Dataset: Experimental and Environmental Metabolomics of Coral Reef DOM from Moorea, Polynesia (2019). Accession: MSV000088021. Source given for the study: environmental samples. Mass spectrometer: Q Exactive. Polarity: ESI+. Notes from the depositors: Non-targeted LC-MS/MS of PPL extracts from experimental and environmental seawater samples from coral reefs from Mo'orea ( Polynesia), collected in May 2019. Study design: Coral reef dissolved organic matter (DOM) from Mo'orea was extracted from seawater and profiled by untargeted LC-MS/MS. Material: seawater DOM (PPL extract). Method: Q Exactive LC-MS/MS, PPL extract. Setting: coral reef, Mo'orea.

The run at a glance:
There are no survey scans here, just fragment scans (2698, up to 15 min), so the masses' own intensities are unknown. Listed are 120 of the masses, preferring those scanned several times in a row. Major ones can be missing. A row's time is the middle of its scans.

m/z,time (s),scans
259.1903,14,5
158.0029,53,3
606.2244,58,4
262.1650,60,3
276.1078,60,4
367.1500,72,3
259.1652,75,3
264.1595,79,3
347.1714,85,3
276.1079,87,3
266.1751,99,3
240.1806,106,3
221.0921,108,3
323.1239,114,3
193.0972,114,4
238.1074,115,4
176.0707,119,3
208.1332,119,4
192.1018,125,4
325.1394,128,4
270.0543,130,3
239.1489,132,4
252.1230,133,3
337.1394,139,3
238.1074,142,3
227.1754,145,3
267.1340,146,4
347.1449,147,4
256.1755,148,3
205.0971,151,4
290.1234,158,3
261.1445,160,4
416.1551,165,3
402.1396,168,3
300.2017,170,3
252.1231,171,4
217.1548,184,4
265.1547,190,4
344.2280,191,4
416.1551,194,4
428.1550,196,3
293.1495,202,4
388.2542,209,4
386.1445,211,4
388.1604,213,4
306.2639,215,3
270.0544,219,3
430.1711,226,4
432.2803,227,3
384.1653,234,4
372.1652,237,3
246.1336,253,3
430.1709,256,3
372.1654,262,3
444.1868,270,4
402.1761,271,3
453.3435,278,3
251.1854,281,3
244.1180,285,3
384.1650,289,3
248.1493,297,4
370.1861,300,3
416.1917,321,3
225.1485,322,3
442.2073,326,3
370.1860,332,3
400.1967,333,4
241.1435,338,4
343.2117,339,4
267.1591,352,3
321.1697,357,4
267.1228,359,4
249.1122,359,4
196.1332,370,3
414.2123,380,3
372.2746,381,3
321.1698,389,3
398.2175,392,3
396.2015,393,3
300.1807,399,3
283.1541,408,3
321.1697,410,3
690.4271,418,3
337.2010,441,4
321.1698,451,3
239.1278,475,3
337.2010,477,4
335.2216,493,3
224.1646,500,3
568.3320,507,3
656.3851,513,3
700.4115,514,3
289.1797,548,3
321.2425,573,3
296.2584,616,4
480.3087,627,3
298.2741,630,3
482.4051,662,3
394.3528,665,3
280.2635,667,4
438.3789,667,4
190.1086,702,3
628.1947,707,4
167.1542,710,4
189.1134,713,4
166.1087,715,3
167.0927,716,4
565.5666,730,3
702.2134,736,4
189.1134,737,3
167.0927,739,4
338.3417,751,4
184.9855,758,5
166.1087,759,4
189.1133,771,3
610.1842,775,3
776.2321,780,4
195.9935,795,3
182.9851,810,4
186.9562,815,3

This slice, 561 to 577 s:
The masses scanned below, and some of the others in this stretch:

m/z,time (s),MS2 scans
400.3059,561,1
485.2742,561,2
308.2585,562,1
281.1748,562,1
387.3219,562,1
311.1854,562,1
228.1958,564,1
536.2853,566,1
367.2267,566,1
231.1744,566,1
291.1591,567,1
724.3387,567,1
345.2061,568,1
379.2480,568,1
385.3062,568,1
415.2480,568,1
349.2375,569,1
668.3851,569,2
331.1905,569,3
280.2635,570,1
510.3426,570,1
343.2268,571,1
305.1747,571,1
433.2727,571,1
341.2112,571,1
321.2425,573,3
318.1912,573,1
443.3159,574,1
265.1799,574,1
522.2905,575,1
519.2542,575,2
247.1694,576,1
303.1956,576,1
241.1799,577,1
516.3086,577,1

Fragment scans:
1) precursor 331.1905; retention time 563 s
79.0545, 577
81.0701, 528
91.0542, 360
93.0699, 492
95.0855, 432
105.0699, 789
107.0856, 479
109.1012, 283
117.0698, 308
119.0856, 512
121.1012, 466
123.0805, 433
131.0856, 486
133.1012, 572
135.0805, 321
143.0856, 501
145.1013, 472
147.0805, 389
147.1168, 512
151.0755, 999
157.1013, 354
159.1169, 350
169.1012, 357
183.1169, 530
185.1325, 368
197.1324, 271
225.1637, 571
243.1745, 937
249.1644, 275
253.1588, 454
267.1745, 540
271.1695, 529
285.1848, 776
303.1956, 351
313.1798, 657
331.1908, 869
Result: Composition C20H27O4+; not identified further.
Peaks: m/z 331.1908 C20H27O4+ precursor | m/z 313.1798 C20H25O3+ | m/z 303.1956 C19H27O3+ | m/z 285.1848 C19H25O2+ | m/z 271.1695 C18H23O2+ | m/z 267.1745 C19H23O+ | m/z 253.1588 C18H21O+ | m/z 249.1644 C19H21+ | m/z 243.1745 C17H23O+ | m/z 225.1637 C17H21+ | m/z 197.1324 C15H17+ | m/z 185.1325 C14H17+ | m/z 183.1169 C14H15+ | m/z 169.1012 C13H13+ | m/z 159.1169 C12H15+ | m/z 157.1013 C12H13+ | m/z 151.0755 C9H11O2+ | m/z 147.1168 C11H15+ | m/z 147.0805 C10H11O+ | m/z 145.1013 C11H13+ | m/z 143.0856 C11H11+ | m/z 135.0805 C9H11O+ | m/z 133.1012 C10H13+ | m/z 131.0856 C10H11+ | m/z 123.0805 C8H11O+ | m/z 119.0856 C9H11+ | m/z 117.0698 C9H9+ | m/z 109.1012 C8H13+ | m/z 107.0856 C8H11+ | m/z 105.0699 C8H9+ | m/z 95.0855 C7H11+ | m/z 93.0699 C7H9+ | m/z 91.0542 C7H7+ | m/z 81.0701 C6H9+ | m/z 79.0545 C6H7+

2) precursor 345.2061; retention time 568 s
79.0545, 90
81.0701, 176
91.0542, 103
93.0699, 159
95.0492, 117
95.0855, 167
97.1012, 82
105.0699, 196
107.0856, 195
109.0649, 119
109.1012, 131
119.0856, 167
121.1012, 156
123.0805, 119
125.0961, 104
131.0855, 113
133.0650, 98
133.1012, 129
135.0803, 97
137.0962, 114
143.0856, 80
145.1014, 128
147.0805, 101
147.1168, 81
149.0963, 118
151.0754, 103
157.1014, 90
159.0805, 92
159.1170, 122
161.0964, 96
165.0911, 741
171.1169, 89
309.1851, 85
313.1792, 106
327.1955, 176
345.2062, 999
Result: Composition C21H29O4+; not identified further.
Peaks: m/z 345.2062 C21H29O4+ precursor | m/z 327.1955 C21H27O3+ | m/z 313.1792 C20H25O3+ | m/z 309.1851 C21H25O2+ | m/z 171.1169 C13H15+ | m/z 165.0911 C10H13O2+ | m/z 161.0964 C11H13O+ | m/z 159.1170 C12H15+ | m/z 159.0805 C11H11O+ | m/z 157.1014 C12H13+ | m/z 151.0754 C9H11O2+ | m/z 149.0963 C10H13O+ | m/z 147.1168 C11H15+ | m/z 147.0805 C10H11O+ | m/z 145.1014 C11H13+ | m/z 143.0856 C11H11+ | m/z 137.0962 C9H13O+ | m/z 135.0803 C9H11O+ | m/z 133.1012 C10H13+ | m/z 133.0650 C9H9O+ | m/z 131.0855 C10H11+ | m/z 125.0961 C8H13O+ | m/z 123.0805 C8H11O+ | m/z 119.0856 C9H11+ | m/z 109.1012 C8H13+ | m/z 109.0649 C7H9O+ | m/z 107.0856 C8H11+ | m/z 105.0699 C8H9+ | m/z 97.1012 C7H13+ | m/z 95.0855 C7H11+ | m/z 95.0492 C6H7O+ | m/z 93.0699 C7H9+ | m/z 91.0542 C7H7+ | m/z 81.0701 C6H9+ | m/z 79.0545 C6H7+

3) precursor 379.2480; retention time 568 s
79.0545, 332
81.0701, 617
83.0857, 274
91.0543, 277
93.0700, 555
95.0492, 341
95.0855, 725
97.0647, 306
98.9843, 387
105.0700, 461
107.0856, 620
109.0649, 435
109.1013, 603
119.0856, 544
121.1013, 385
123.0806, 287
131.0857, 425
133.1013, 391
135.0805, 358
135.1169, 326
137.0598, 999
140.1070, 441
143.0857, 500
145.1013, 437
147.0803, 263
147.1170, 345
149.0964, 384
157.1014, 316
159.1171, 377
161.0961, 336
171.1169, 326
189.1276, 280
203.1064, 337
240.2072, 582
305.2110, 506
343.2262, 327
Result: C22H35O5+; most likely C22H34O5 as [M+H]+. No structure assigned.
Peaks: m/z 343.2262 C22H31O3+ | m/z 305.2110 C19H29O3+ | m/z 203.1064 C13H15O2+ | m/z 189.1276 C13H17O+ | m/z 171.1169 C13H15+ | m/z 161.0961 C11H13O+ | m/z 159.1171 C12H15+ | m/z 157.1014 C12H13+ | m/z 149.0964 C10H13O+ | m/z 147.1170 C11H15+ | m/z 147.0803 C10H11O+ | m/z 145.1013 C11H13+ | m/z 143.0857 C11H11+ | m/z 137.0598 C8H9O2+ | m/z 135.1169 C10H15+ | m/z 135.0805 C9H11O+ | m/z 133.1013 C10H13+ | m/z 131.0857 C10H11+ | m/z 123.0806 C8H11O+ | m/z 119.0856 C9H11+ | m/z 109.1013 C8H13+ | m/z 109.0649 C7H9O+ | m/z 107.0856 C8H11+ | m/z 105.0700 C8H9+ | m/z 97.0647 C6H9O+ | m/z 95.0855 C7H11+ | m/z 95.0492 C6H7O+ | m/z 93.0700 C7H9+ | m/z 91.0543 C7H7+ | m/z 83.0857 C6H11+ | m/z 81.0701 C6H9+ | m/z 79.0545 C6H7+

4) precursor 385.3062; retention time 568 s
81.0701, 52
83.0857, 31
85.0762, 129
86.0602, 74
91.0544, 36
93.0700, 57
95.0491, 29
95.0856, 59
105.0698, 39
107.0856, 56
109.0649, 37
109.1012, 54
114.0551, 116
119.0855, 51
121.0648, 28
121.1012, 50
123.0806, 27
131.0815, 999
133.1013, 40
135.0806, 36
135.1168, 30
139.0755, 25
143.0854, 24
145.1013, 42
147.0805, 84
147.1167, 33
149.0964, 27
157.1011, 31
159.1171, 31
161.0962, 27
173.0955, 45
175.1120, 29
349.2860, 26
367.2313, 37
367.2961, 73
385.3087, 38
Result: C21H41N2O4+; most likely C21H40N2O4 as [M+H]+. No structure assigned.
Peaks: m/z 385.3087 C21H41N2O4+ precursor | m/z 367.2961 C21H39N2O3+ | m/z 173.0955 C12H13O+ | m/z 147.0805 C10H11O+ | m/z 145.1013 C11H13+ | m/z 133.1013 C10H13+ | m/z 131.0815 C5H11N2O2+ | m/z 119.0855 C9H11+ | m/z 114.0551 C5H8NO2+ | m/z 109.1012 C8H13+ | m/z 107.0856 C8H11+ | m/z 95.0856 C7H11+ | m/z 93.0700 C7H9+ | m/z 86.0602 C4H8NO+ | m/z 85.0762 C4H9N2+ | m/z 81.0701 C6H9+

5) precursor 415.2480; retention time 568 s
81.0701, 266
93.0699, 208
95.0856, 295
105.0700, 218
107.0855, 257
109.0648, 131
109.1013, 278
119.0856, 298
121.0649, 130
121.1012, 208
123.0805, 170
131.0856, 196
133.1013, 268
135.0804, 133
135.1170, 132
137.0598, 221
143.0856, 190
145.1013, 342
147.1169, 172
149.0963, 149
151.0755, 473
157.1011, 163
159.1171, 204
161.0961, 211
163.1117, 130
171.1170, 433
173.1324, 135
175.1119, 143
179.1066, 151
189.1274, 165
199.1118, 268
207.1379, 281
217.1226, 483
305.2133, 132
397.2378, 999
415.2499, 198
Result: Composition C25H35O5+; not identified further.
Peaks: m/z 415.2499 C25H35O5+ precursor | m/z 397.2378 C25H33O4+ | m/z 217.1226 C14H17O2+ | m/z 207.1379 C13H19O2+ | m/z 199.1118 C14H15O+ | m/z 189.1274 C13H17O+ | m/z 179.1066 C11H15O2+ | m/z 175.1119 C12H15O+ | m/z 173.1324 C13H17+ | m/z 171.1170 C13H15+ | m/z 163.1117 C11H15O+ | m/z 161.0961 C11H13O+ | m/z 159.1171 C12H15+ | m/z 157.1011 C12H13+ | m/z 151.0755 C9H11O2+ | m/z 149.0963 C10H13O+ | m/z 147.1169 C11H15+ | m/z 145.1013 C11H13+ | m/z 143.0856 C11H11+ | m/z 137.0598 C8H9O2+ | m/z 135.1170 C10H15+ | m/z 135.0804 C9H11O+ | m/z 133.1013 C10H13+ | m/z 131.0856 C10H11+ | m/z 123.0805 C8H11O+ | m/z 121.0649 C8H9O+ | m/z 119.0856 C9H11+ | m/z 109.1013 C8H13+ | m/z 109.0648 C7H9O+ | m/z 107.0855 C8H11+ | m/z 105.0700 C8H9+ | m/z 95.0856 C7H11+ | m/z 93.0699 C7H9+ | m/z 81.0701 C6H9+

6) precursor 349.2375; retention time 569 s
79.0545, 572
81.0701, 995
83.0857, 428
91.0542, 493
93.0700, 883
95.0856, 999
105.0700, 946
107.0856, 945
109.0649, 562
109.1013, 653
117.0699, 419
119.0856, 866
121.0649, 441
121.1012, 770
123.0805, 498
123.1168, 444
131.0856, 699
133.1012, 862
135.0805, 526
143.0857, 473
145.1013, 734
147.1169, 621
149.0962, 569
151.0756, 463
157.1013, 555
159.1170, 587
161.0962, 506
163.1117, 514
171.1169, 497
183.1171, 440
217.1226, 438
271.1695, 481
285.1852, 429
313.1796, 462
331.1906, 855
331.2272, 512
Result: C21H33O4+; most likely C21H32O4 as [M+H]+. No structure assigned.
Peaks: m/z 331.2272 C21H31O3+ | m/z 285.1852 C19H25O2+ | m/z 271.1695 C18H23O2+ | m/z 217.1226 C14H17O2+ | m/z 183.1171 C14H15+ | m/z 171.1169 C13H15+ | m/z 163.1117 C11H15O+ | m/z 161.0962 C11H13O+ | m/z 159.1170 C12H15+ | m/z 157.1013 C12H13+ | m/z 151.0756 C9H11O2+ | m/z 149.0962 C10H13O+ | m/z 147.1169 C11H15+ | m/z 145.1013 C11H13+ | m/z 143.0857 C11H11+ | m/z 135.0805 C9H11O+ | m/z 133.1012 C10H13+ | m/z 131.0856 C10H11+ | m/z 123.1168 C9H15+ | m/z 123.0805 C8H11O+ | m/z 121.0649 C8H9O+ | m/z 119.0856 C9H11+ | m/z 117.0699 C9H9+ | m/z 109.1013 C8H13+ | m/z 109.0649 C7H9O+ | m/z 107.0856 C8H11+ | m/z 105.0700 C8H9+ | m/z 95.0856 C7H11+ | m/z 93.0700 C7H9+ | m/z 91.0542 C7H7+ | m/z 83.0857 C6H11+ | m/z 81.0701 C6H9+ | m/z 79.0545 C6H7+

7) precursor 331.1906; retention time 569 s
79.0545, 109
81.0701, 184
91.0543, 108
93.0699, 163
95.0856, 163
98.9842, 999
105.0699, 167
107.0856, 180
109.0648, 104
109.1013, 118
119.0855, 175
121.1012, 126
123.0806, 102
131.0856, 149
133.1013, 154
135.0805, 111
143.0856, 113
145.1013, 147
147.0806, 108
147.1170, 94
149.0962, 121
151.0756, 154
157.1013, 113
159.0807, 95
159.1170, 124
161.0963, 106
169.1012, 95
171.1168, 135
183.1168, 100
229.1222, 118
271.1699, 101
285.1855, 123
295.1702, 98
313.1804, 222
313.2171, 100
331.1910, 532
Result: Composition C20H27O4+; not identified further.
Peaks: m/z 331.1910 C20H27O4+ precursor | m/z 313.1804 C20H25O3+ | m/z 295.1702 C20H23O2+ | m/z 285.1855 C19H25O2+ | m/z 271.1699 C18H23O2+ | m/z 229.1222 C15H17O2+ | m/z 183.1168 C14H15+ | m/z 171.1168 C13H15+ | m/z 169.1012 C13H13+ | m/z 161.0963 C11H13O+ | m/z 159.1170 C12H15+ | m/z 159.0807 C11H11O+ | m/z 157.1013 C12H13+ | m/z 151.0756 C9H11O2+ | m/z 149.0962 C10H13O+ | m/z 147.1170 C11H15+ | m/z 147.0806 C10H11O+ | m/z 145.1013 C11H13+ | m/z 143.0856 C11H11+ | m/z 135.0805 C9H11O+ | m/z 133.1013 C10H13+ | m/z 131.0856 C10H11+ | m/z 123.0806 C8H11O+ | m/z 119.0855 C9H11+ | m/z 109.1013 C8H13+ | m/z 109.0648 C7H9O+ | m/z 107.0856 C8H11+ | m/z 105.0699 C8H9+ | m/z 95.0856 C7H11+ | m/z 93.0699 C7H9+ | m/z 91.0543 C7H7+ | m/z 81.0701 C6H9+ | m/z 79.0545 C6H7+

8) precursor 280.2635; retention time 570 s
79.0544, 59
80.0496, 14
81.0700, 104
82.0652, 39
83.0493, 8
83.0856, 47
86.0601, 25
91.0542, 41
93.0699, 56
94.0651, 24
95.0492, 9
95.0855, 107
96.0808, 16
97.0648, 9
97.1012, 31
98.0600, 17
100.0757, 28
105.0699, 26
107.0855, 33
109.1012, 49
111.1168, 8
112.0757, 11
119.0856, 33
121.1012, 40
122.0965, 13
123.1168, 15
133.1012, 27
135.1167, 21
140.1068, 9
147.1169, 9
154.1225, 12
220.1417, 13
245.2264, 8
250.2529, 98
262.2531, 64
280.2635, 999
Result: Composition C18H34NO+; not identified further.
Peaks: m/z 280.2635 C18H34NO+ precursor | m/z 262.2531 C18H32N+ | m/z 250.2529 C17H32N+ | m/z 245.2264 C18H29+ | m/z 154.1225 C9H16NO+ | m/z 147.1169 C11H15+ | m/z 140.1068 C8H14NO+ | m/z 135.1167 C10H15+ | m/z 133.1012 C10H13+ | m/z 123.1168 C9H15+ | m/z 122.0965 C8H12N+ | m/z 119.0856 C9H11+ | m/z 112.0757 C6H10NO+ | m/z 111.1168 C8H15+ | m/z 109.1012 C8H13+ | m/z 107.0855 C8H11+ | m/z 105.0699 C8H9+ | m/z 100.0757 C5H10NO+ | m/z 98.0600 C5H8NO+ | m/z 97.1012 C7H13+ | m/z 97.0648 C6H9O+ | m/z 96.0808 C6H10N+ | m/z 95.0855 C7H11+ | m/z 95.0492 C6H7O+ | m/z 94.0651 C6H8N+ | m/z 93.0699 C7H9+ | m/z 91.0542 C7H7+ | m/z 86.0601 C4H8NO+ | m/z 83.0856 C6H11+ | m/z 83.0493 C5H7O+ | m/z 82.0652 C5H8N+ | m/z 81.0700 C6H9+ | m/z 80.0496 C5H6N+ | m/z 79.0544 C6H7+

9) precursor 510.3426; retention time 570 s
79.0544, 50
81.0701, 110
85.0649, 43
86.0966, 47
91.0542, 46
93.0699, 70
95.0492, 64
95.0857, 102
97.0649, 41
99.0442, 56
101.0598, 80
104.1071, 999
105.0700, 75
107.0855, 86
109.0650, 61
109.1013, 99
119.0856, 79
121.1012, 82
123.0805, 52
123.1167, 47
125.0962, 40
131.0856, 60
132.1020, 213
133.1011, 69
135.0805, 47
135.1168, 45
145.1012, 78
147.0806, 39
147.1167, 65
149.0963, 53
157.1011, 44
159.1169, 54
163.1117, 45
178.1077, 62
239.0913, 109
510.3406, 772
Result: Composition C28H48NO7+; not identified further.
Peaks: m/z 510.3406 C28H48NO7+ precursor | m/z 239.0913 C12H15O5+ | m/z 178.1077 C7H16NO4+ | m/z 163.1117 C11H15O+ | m/z 159.1169 C12H15+ | m/z 157.1011 C12H13+ | m/z 149.0963 C10H13O+ | m/z 147.1167 C11H15+ | m/z 145.1012 C11H13+ | m/z 135.1168 C10H15+ | m/z 135.0805 C9H11O+ | m/z 133.1011 C10H13+ | m/z 132.1020 C6H14NO2+ | m/z 131.0856 C10H11+ | m/z 125.0962 C8H13O+ | m/z 123.1167 C9H15+ | m/z 123.0805 C8H11O+ | m/z 119.0856 C9H11+ | m/z 109.1013 C8H13+ | m/z 109.0650 C7H9O+ | m/z 107.0855 C8H11+ | m/z 105.0700 C8H9+ | m/z 104.1071 C5H14NO+ | m/z 101.0598 C5H9O2+ | m/z 99.0442 C5H7O2+ | m/z 97.0649 C6H9O+ | m/z 95.0857 C7H11+ | m/z 95.0492 C6H7O+ | m/z 93.0699 C7H9+ | m/z 91.0542 C7H7+ | m/z 86.0966 C5H12N+ | m/z 85.0649 C5H9O+ | m/z 81.0701 C6H9+ | m/z 79.0544 C6H7+

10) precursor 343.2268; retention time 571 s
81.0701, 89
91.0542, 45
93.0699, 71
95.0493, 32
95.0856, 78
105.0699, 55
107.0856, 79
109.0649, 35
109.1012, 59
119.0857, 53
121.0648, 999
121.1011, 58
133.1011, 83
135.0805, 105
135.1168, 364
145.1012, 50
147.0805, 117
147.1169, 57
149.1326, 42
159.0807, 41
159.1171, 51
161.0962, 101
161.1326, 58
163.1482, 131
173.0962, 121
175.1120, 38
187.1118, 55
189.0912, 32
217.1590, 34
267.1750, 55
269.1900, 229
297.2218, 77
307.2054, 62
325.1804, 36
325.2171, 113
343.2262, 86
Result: Appears at about the same time as scan 3, and the two masses fit one molecule, C22H34O5, as [M+H]+ there and [M+H-2H2O]+ here. So this ion is probably C22H31O3+.
Peaks: m/z 343.2262 C22H31O3+ precursor | m/z 325.2171 C22H29O2+ | m/z 307.2054 C22H27O+ | m/z 297.2218 C21H29O+ | m/z 269.1900 C19H25O+ | m/z 267.1750 C19H23O+ | m/z 187.1118 C13H15O+ | m/z 173.0962 C12H13O+ | m/z 163.1482 C12H19+ | m/z 161.1326 C12H17+ | m/z 161.0962 C11H13O+ | m/z 159.1171 C12H15+ | m/z 159.0807 C11H11O+ | m/z 149.1326 C11H17+ | m/z 147.1169 C11H15+ | m/z 147.0805 C10H11O+ | m/z 145.1012 C11H13+ | m/z 135.1168 C10H15+ | m/z 135.0805 C9H11O+ | m/z 133.1011 C10H13+ | m/z 121.0648 C8H9O+ | m/z 119.0857 C9H11+ | m/z 109.1012 C8H13+ | m/z 107.0856 C8H11+ | m/z 105.0699 C8H9+ | m/z 95.0856 C7H11+ | m/z 93.0699 C7H9+ | m/z 91.0542 C7H7+ | m/z 81.0701 C6H9+

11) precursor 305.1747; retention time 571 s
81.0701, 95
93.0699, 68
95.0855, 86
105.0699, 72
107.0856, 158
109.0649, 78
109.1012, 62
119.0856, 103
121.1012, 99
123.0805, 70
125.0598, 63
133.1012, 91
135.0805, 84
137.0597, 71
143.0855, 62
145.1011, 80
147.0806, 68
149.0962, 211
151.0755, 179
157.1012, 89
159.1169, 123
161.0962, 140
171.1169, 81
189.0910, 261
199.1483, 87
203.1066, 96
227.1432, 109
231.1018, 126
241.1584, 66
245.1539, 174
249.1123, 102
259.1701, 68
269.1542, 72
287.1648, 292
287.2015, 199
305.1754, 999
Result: Composition C18H25O4+; not identified further.
Peaks: m/z 305.1754 C18H25O4+ precursor | m/z 287.1648 C18H23O3+ | m/z 269.1542 C18H21O2+ | m/z 259.1701 C17H23O2+ | m/z 249.1123 C14H17O4+ | m/z 245.1539 C16H21O2+ | m/z 241.1584 C17H21O+ | m/z 231.1018 C14H15O3+ | m/z 227.1432 C16H19O+ | m/z 203.1066 C13H15O2+ | m/z 199.1483 C15H19+ | m/z 189.0910 C12H13O2+ | m/z 171.1169 C13H15+ | m/z 161.0962 C11H13O+ | m/z 159.1169 C12H15+ | m/z 157.1012 C12H13+ | m/z 151.0755 C9H11O2+ | m/z 149.0962 C10H13O+ | m/z 147.0806 C10H11O+ | m/z 145.1011 C11H13+ | m/z 143.0855 C11H11+ | m/z 137.0597 C8H9O2+ | m/z 135.0805 C9H11O+ | m/z 133.1012 C10H13+ | m/z 125.0598 C7H9O2+ | m/z 123.0805 C8H11O+ | m/z 119.0856 C9H11+ | m/z 109.1012 C8H13+ | m/z 109.0649 C7H9O+ | m/z 107.0856 C8H11+ | m/z 105.0699 C8H9+ | m/z 95.0855 C7H11+ | m/z 93.0699 C7H9+ | m/z 81.0701 C6H9+

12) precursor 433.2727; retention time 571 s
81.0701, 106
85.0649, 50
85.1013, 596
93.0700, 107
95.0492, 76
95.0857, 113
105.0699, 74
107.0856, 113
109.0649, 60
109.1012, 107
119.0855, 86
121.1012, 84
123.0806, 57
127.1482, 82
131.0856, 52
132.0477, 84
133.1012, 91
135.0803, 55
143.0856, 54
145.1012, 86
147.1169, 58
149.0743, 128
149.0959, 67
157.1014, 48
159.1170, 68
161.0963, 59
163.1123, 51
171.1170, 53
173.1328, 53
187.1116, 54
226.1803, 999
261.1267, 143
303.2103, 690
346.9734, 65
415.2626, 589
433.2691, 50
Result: C21H41N2O5S+; most likely C21H40N2O5S as [M+H]+. No structure assigned.
Peaks: m/z 433.2691 C21H41N2O5S+ precursor | m/z 415.2626 C21H39N2O4S+ | m/z 303.2103 C15H31N2O2S+ | m/z 261.1267 C11H21N2O3S+ | m/z 226.1803 C13H24NO2+ | m/z 187.1116 C13H15O+ | m/z 173.1328 C13H17+ | m/z 171.1170 C13H15+ | m/z 163.1123 C11H15O+ | m/z 161.0963 C11H13O+ | m/z 159.1170 C12H15+ | m/z 157.1014 C12H13+ | m/z 149.0959 C10H13O+ | m/z 149.0743 C5H13N2OS+ | m/z 147.1169 C11H15+ | m/z 145.1012 C11H13+ | m/z 143.0856 C11H11+ | m/z 135.0803 C9H11O+ | m/z 133.1012 C10H13+ | m/z 132.0477 C5H10NOS+ | m/z 131.0856 C10H11+ | m/z 127.1482 C9H19+ | m/z 123.0806 C8H11O+ | m/z 119.0855 C9H11+ | m/z 109.1012 C8H13+ | m/z 109.0649 C7H9O+ | m/z 107.0856 C8H11+ | m/z 105.0699 C8H9+ | m/z 95.0857 C7H11+ | m/z 95.0492 C6H7O+ | m/z 93.0700 C7H9+ | m/z 85.1013 C6H13+ | m/z 85.0649 C5H9O+ | m/z 81.0701 C6H9+

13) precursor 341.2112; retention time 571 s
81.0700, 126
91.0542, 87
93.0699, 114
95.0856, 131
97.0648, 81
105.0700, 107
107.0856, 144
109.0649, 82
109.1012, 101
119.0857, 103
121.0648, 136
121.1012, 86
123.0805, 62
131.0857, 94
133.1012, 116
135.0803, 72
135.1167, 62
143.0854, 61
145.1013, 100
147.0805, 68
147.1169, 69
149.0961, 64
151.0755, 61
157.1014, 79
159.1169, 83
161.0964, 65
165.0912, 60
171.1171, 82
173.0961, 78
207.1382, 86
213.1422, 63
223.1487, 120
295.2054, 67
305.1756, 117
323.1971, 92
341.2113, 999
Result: Composition C22H29O3+; not identified further.
Peaks: m/z 341.2113 C22H29O3+ precursor | m/z 295.2054 C21H27O+ | m/z 223.1487 C17H19+ | m/z 207.1382 C13H19O2+ | m/z 173.0961 C12H13O+ | m/z 171.1171 C13H15+ | m/z 165.0912 C10H13O2+ | m/z 161.0964 C11H13O+ | m/z 159.1169 C12H15+ | m/z 157.1014 C12H13+ | m/z 151.0755 C9H11O2+ | m/z 149.0961 C10H13O+ | m/z 147.1169 C11H15+ | m/z 147.0805 C10H11O+ | m/z 145.1013 C11H13+ | m/z 143.0854 C11H11+ | m/z 135.1167 C10H15+ | m/z 135.0803 C9H11O+ | m/z 133.1012 C10H13+ | m/z 131.0857 C10H11+ | m/z 123.0805 C8H11O+ | m/z 121.0648 C8H9O+ | m/z 119.0857 C9H11+ | m/z 109.1012 C8H13+ | m/z 109.0649 C7H9O+ | m/z 107.0856 C8H11+ | m/z 105.0700 C8H9+ | m/z 97.0648 C6H9O+ | m/z 95.0856 C7H11+ | m/z 93.0699 C7H9+ | m/z 91.0542 C7H7+ | m/z 81.0700 C6H9+
Chance of each structure: Canrenoic acid, CC12CCC(=O)C=C1C=CC1C2CCC2(C)C1CCC2(O)CCC(=O)O as [M+H-H2O]+: 0.44 | CC1CC2C(C(O)CC3(C)C2CCC3(O)C(=O)CO)C2(C)CCC(=O)C=C12 as [M+H-2H2O]+: 0.04 | CC(O)C(=O)C1(O)CCC2C3CCC4=CC(=O)CCC4(C)C3C(O)CC21C as [M+H-2H2O]+: 0.03 | C=C(C=O)C1CCC2C3CCC4=CC(=O)CCC4(C)C3C(=O)CC12C as [M+H]+: 0.03 | something else: 0.46

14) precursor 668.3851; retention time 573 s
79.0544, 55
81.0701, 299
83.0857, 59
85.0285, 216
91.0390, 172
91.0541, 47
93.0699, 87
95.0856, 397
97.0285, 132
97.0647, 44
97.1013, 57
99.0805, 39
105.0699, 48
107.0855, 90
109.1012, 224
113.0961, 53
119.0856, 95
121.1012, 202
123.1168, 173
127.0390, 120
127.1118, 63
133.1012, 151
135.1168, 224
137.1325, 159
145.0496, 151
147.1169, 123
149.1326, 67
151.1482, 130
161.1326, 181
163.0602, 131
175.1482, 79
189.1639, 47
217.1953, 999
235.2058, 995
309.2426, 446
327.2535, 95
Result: Ion formula probably C31H58NO14+.
Peaks: m/z 327.2535 C19H35O4+ | m/z 309.2426 C19H33O3+ | m/z 235.2058 C16H27O+ | m/z 217.1953 C16H25+ | m/z 189.1639 C14H21+ | m/z 175.1482 C13H19+ | m/z 163.0602 C6H11O5+ | m/z 161.1326 C12H17+ | m/z 151.1482 C11H19+ | m/z 149.1326 C11H17+ | m/z 147.1169 C11H15+ | m/z 145.0496 C6H9O4+ | m/z 137.1325 C10H17+ | m/z 135.1168 C10H15+ | m/z 133.1012 C10H13+ | m/z 127.1118 C8H15O+ | m/z 127.0390 C6H7O3+ | m/z 123.1168 C9H15+ | m/z 119.0856 C9H11+ | m/z 113.0961 C7H13O+ | m/z 109.1012 C8H13+ | m/z 107.0855 C8H11+ | m/z 105.0699 C8H9+ | m/z 97.1013 C7H13+ | m/z 97.0647 C6H9O+ | m/z 97.0285 C5H5O2+ | m/z 95.0856 C7H11+ | m/z 93.0699 C7H9+ | m/z 91.0541 C7H7+ | m/z 91.0390 C3H7O3+ | m/z 85.0285 C4H5O2+ | m/z 83.0857 C6H11+ | m/z 81.0701 C6H9+ | m/z 79.0544 C6H7+

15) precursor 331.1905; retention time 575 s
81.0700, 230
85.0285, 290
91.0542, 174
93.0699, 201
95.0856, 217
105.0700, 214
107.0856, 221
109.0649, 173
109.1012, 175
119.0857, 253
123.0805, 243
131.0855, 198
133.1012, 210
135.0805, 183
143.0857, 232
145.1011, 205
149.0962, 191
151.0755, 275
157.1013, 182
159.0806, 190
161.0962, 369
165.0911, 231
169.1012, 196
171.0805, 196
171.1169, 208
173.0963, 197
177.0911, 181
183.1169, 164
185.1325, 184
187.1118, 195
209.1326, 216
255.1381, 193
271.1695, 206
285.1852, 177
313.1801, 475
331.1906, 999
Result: Composition C20H27O4+; not identified further.
Peaks: m/z 331.1906 C20H27O4+ precursor | m/z 313.1801 C20H25O3+ | m/z 285.1852 C19H25O2+ | m/z 271.1695 C18H23O2+ | m/z 255.1381 C17H19O2+ | m/z 209.1326 C16H17+ | m/z 187.1118 C13H15O+ | m/z 185.1325 C14H17+ | m/z 183.1169 C14H15+ | m/z 177.0911 C11H13O2+ | m/z 173.0963 C12H13O+ | m/z 171.1169 C13H15+ | m/z 171.0805 C12H11O+ | m/z 169.1012 C13H13+ | m/z 165.0911 C10H13O2+ | m/z 161.0962 C11H13O+ | m/z 159.0806 C11H11O+ | m/z 157.1013 C12H13+ | m/z 151.0755 C9H11O2+ | m/z 149.0962 C10H13O+ | m/z 145.1011 C11H13+ | m/z 143.0857 C11H11+ | m/z 135.0805 C9H11O+ | m/z 133.1012 C10H13+ | m/z 131.0855 C10H11+ | m/z 123.0805 C8H11O+ | m/z 119.0857 C9H11+ | m/z 109.1012 C8H13+ | m/z 109.0649 C7H9O+ | m/z 107.0856 C8H11+ | m/z 105.0700 C8H9+ | m/z 95.0856 C7H11+ | m/z 93.0699 C7H9+ | m/z 91.0542 C7H7+ | m/z 85.0285 C4H5O2+ | m/z 81.0700 C6H9+

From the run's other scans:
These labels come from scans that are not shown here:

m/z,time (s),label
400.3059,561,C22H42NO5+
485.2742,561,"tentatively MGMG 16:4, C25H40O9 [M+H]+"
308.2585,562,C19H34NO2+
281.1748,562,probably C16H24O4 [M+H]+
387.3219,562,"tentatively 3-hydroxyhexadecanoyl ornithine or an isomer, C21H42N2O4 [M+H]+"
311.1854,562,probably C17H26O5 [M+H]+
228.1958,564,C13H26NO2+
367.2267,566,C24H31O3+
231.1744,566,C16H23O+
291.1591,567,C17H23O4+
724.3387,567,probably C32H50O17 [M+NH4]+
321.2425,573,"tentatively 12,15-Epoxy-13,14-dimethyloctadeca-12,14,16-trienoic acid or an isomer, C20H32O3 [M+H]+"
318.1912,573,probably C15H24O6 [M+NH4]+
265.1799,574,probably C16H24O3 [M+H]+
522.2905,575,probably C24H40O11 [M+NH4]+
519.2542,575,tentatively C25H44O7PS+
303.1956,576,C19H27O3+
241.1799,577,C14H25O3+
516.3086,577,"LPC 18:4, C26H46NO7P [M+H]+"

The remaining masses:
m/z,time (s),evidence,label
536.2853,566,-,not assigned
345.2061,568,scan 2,C21H29O4+
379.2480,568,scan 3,probably C22H34O5 [M+H]+
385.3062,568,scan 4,probably C21H40N2O4 [M+H]+
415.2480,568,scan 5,C25H35O5+
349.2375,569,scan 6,probably C21H32O4 [M+H]+
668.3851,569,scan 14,tentatively C31H58NO14+
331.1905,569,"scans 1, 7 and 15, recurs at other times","C20H27O4+ (perhaps background, or a peak's tail)"
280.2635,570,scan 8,C18H34NO+
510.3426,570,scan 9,C28H48NO7+
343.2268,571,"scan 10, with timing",probably [M+H-2H2O]+ of the molecule that gives 379.2480 (C22H34O5)
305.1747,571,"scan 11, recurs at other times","C18H25O4+ (perhaps background, or a peak's tail)"
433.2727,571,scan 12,probably C21H40N2O5S [M+H]+
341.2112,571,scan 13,C22H29O3+
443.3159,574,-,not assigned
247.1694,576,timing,probably [M+H-H2O]+ of the molecule that gives 265.1799 (C16H24O3)

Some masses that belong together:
- At 568 s, 2 masses probably come from one molecule, C22H34O5: 379.2480 [M+H]+ and 343.2268 [M+H-2H2O]+.
- At 574 s, 2 masses probably come from one molecule, C16H24O3: 265.1799 [M+H]+ and 247.1694 [M+H-H2O]+.